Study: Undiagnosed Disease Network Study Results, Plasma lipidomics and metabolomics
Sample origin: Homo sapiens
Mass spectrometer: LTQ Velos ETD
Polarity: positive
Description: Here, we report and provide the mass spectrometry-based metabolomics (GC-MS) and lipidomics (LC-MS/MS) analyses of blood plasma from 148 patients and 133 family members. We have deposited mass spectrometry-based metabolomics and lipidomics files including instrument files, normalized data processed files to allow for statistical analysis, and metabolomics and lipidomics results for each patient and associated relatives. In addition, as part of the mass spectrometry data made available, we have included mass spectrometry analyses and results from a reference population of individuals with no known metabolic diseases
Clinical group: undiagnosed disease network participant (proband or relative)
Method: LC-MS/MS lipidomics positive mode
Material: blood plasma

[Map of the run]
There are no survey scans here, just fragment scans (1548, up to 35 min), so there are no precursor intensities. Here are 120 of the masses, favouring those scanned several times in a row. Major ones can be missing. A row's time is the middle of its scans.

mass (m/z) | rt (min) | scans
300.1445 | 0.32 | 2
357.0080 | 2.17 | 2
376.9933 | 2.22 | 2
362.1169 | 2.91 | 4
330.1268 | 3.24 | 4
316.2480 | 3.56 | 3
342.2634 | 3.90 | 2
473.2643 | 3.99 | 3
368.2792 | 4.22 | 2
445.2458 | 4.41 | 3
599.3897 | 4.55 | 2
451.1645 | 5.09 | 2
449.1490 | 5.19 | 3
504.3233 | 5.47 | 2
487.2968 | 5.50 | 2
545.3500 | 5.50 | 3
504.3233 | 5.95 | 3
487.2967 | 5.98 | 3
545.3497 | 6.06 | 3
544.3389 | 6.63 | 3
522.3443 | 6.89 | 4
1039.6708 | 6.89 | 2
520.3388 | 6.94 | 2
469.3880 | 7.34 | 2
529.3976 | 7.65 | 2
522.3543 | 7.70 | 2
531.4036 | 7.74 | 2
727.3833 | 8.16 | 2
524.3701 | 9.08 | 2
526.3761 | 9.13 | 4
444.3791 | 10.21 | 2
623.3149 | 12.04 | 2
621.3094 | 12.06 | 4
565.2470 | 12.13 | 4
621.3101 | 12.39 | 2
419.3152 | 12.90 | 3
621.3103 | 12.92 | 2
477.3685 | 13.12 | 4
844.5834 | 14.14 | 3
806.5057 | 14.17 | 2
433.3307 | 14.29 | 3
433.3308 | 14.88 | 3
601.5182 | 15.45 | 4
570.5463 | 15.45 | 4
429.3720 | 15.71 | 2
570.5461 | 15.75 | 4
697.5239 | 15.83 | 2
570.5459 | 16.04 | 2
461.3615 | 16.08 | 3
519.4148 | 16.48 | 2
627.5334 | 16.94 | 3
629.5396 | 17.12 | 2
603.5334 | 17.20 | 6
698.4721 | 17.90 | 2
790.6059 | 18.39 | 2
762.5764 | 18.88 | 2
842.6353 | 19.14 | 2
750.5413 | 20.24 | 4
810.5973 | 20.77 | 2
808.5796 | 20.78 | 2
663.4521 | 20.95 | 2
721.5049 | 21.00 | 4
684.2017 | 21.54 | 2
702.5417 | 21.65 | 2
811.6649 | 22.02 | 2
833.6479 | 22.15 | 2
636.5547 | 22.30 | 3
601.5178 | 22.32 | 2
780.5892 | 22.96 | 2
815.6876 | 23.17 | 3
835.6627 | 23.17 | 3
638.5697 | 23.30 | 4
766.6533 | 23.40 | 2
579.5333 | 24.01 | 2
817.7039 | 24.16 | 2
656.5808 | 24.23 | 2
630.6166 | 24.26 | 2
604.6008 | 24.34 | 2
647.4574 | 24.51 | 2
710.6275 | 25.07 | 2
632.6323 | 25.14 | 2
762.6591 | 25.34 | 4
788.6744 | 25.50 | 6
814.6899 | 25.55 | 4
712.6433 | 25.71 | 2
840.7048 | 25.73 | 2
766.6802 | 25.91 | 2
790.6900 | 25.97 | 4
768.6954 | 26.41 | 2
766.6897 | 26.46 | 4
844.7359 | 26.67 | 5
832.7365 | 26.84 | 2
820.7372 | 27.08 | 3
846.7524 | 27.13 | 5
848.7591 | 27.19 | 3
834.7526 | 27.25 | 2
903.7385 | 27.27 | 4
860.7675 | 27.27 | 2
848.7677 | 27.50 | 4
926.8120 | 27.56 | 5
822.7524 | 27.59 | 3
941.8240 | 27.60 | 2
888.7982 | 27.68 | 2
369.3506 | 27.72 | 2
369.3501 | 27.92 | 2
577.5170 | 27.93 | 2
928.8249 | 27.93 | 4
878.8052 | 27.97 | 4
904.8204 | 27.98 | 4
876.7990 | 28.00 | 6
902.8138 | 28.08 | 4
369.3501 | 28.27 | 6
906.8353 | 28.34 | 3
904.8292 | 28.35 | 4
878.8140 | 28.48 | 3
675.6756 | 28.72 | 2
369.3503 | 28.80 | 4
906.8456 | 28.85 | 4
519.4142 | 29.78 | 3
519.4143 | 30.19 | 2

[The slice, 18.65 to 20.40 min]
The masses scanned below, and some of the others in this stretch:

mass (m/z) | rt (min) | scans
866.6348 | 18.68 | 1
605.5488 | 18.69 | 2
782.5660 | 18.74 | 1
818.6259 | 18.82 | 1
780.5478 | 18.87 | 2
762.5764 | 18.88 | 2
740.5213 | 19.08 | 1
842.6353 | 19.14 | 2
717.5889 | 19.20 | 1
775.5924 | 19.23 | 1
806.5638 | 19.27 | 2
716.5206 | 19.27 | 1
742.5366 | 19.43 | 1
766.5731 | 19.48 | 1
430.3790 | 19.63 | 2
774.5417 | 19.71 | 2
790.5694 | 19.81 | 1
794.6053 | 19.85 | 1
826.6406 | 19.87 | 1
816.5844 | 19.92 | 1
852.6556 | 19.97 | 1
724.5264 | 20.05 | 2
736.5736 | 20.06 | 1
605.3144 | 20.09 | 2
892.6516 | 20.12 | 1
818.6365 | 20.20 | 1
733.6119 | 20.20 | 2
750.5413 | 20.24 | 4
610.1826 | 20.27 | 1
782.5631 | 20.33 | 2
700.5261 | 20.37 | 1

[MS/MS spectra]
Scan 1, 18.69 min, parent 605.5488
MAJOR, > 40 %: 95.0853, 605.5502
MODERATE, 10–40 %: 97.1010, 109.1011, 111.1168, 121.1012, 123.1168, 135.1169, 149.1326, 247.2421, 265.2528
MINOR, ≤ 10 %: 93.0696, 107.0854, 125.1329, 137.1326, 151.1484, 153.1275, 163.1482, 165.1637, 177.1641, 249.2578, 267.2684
Ion C39H73O4+, likely [M+H-H2O]+ of C39H74O5; structure open. Estimated probability 0.95. Likely class: Glycerolipids.

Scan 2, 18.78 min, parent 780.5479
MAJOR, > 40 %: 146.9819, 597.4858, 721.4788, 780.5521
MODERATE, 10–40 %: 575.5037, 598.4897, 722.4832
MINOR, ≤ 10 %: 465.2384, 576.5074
Losses from the precursor: C3H9N to 721.4788. A weak lead: PC 34:2, C42H80NO8P, [M+Na]+. Estimated probability 0.60.

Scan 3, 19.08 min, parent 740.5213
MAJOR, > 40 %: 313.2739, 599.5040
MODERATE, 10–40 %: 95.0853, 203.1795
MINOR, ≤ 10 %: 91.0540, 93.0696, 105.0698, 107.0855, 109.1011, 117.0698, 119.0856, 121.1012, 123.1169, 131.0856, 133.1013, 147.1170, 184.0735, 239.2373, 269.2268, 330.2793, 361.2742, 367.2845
Peaks explained: 599.5040 C39H67O4+, 313.2739 C19H37O3+, 203.1795 C15H23+. Composition C41H75NO8P+; not identified further. Estimated probability 1.00.

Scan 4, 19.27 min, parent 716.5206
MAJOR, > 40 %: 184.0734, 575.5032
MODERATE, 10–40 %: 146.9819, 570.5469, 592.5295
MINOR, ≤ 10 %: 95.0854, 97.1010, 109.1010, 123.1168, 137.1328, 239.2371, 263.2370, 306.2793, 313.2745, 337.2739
Composition C39H75NO8P+; not identified further. Estimated probability 1.00.

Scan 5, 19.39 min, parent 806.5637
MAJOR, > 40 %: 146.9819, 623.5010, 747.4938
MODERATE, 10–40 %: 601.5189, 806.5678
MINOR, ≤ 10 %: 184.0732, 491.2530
Losses from the precursor: C3H9N to 747.4938. Likely the lipid PC 36:3 (C44H82NO8P, [M+Na]+). Estimated probability 0.83.

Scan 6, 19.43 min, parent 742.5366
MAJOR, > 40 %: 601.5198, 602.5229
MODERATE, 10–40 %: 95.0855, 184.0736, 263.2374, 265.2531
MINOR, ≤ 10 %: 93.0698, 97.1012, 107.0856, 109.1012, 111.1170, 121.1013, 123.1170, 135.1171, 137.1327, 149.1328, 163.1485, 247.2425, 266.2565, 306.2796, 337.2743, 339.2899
Assigned product ions: 601.5198 C39H69O4+, 265.2531 C18H33O+, 184.0736 C5H15NO4P+. Composition C41H77NO8P+; not identified further. Estimated probability 0.99.

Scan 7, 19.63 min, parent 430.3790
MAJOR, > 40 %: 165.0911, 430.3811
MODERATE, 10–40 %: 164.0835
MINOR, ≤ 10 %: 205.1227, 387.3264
Formula candidates: C25H53NO2P+ 0.08.

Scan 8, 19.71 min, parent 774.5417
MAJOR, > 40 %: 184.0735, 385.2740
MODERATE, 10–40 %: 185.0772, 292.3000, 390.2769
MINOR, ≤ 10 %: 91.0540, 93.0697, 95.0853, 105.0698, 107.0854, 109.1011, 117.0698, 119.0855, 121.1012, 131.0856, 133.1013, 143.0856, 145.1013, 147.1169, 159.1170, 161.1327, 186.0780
Assigned product ions: 385.2740 C25H37O3+, 184.0735 C5H15NO4P+. Composition C45H77NO7P+; not identified further. Estimated probability 1.00.

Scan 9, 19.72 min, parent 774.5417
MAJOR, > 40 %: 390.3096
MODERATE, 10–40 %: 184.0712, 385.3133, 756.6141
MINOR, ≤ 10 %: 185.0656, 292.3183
Ion formula probably C45H77NO7P+. This scan alone may not settle the call.

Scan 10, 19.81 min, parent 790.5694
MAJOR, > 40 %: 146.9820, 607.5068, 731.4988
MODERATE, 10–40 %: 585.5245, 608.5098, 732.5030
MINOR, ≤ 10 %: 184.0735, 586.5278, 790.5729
Losses from the precursor: C3H9N to 731.4988. Peaks explained: 731.4988 C41H73NaO7P+, 146.9820 C2H5NaO4P+. Ion C44H82NNaO7P+, likely [M+Na]+ of C44H82NO7P; structure open. Estimated probability 0.72.

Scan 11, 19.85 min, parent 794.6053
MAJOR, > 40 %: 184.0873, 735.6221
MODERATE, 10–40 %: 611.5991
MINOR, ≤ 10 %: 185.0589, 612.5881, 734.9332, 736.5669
Ion formula probably C46H85NO7P+. This scan alone may not settle the call.

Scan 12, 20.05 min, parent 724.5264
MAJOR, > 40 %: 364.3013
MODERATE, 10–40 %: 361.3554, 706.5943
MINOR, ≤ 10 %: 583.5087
Ion formula probably C41H75NO7P+. Estimated probability 0.85.

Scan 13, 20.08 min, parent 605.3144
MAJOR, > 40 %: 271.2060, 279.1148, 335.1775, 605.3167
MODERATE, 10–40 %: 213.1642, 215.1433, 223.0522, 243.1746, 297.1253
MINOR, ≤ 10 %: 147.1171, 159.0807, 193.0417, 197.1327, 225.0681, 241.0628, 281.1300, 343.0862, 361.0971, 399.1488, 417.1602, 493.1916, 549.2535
[M+H]+ of Bis (2,4-di-tert-butylphenyl) pentaerythritol diphosphite (C33H50O6P2); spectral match. CC(C)(C)c1ccc(OP2OCC3(CO2)COP(Oc2ccc(C(C)(C)C)cc2C(C)(C)C)OC3)c(C(C)(C)C)c1

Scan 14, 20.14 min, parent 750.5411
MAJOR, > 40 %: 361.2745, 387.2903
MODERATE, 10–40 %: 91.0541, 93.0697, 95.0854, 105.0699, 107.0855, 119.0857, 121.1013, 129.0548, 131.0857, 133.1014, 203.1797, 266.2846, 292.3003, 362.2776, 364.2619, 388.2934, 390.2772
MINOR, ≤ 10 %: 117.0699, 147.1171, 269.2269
Composition C43H77NO7P+; not identified further. Estimated probability 1.00.

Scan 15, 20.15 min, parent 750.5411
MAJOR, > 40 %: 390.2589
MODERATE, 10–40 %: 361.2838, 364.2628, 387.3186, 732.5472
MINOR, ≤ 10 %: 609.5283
Composition C43H77NO7P+; not identified further. This scan alone may not settle the call.

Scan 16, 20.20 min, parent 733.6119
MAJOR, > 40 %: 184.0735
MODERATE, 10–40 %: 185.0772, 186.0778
Ion formula probably C41H84N2O6P+. What was isolated is the M+2 isotope of that ion. Estimated probability 0.57.

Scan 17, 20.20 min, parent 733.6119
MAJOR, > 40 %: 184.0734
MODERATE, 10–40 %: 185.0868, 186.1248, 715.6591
Ion formula probably C41H84N2O6P+. What was isolated is the M+2 isotope of that ion. Estimated probability 0.53.

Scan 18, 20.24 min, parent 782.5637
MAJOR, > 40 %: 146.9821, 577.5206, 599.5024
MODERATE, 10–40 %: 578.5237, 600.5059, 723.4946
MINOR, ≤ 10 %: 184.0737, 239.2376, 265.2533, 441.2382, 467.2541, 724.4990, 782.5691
Fragment formulas: 577.5206 C37H69O4+, 146.9821 C2H5NaO4P+. Lipid PC 34:1 (C42H82NO8P, [M+Na]+); chains and positions are not fixed. Estimated probability 0.96.

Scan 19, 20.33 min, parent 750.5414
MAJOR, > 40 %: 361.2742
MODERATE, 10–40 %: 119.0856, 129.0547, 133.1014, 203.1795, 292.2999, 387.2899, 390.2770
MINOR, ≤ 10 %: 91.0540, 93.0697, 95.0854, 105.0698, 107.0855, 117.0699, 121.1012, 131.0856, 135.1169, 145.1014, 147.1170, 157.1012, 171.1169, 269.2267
Assigned ions: 390.2770 C20H41NO4P+, 361.2742 C23H37O3+. Composition C43H77NO7P+; not identified further. Estimated probability 1.00.

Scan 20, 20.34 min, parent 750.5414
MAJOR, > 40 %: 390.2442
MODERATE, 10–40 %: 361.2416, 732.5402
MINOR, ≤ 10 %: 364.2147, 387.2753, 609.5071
A weak lead: PE 38:4, C43H78NO8P, [M+H-H2O]+. This scan alone may not settle the call. Estimated probability 0.68.

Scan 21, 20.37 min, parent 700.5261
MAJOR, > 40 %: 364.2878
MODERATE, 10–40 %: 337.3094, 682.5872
Ion formula probably C39H75NO7P+. This scan alone may not settle the call. Estimated probability 0.77.

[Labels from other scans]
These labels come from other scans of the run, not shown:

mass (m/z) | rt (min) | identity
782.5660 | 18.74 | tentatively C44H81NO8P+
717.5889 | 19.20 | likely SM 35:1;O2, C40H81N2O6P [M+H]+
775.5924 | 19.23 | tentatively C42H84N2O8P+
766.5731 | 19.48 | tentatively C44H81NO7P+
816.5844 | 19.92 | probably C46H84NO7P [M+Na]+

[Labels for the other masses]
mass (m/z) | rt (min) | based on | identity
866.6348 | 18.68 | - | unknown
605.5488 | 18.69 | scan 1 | probably C39H74O5 [M+H-H2O]+
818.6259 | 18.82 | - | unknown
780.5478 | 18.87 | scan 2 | tentatively PC 34:2, C42H80NO8P [M+Na]+
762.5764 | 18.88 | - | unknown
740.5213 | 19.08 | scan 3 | C41H75NO8P+
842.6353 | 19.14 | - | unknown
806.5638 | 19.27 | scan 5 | likely PC 36:3, C44H82NO8P [M+Na]+
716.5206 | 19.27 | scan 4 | C39H75NO8P+
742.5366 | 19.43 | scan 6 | C41H77NO8P+
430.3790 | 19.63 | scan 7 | unknown
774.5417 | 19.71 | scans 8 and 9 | C45H77NO7P+
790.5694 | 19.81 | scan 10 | probably C44H82NO7P [M+Na]+
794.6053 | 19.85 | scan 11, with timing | probably [M+H]+ of the molecule that gives 816.5844 (C46H84NO7P)
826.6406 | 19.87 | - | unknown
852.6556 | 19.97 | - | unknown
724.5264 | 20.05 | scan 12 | tentatively C41H75NO7P+
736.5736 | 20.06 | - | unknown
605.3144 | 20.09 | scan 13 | putatively Bis (2,4-di-tert-butylphenyl) pentaerythritol diphosphite, C33H50O6P2 [M+H]+, usually a lab contaminant
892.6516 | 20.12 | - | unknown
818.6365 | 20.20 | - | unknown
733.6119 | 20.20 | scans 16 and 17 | perhaps an isotope peak of C41H84N2O6P+
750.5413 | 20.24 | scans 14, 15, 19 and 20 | tentatively PE 38:4, C43H78NO8P [M+H-H2O]+
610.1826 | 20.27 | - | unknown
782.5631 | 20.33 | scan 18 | PC 34:1, C42H82NO8P [M+Na]+
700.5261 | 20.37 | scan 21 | tentatively C39H75NO7P+

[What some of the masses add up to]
- At 19.92 min, 2 masses probably come from one molecule, C46H84NO7P: 816.5844 [M+Na]+ and 794.6053 [M+H]+.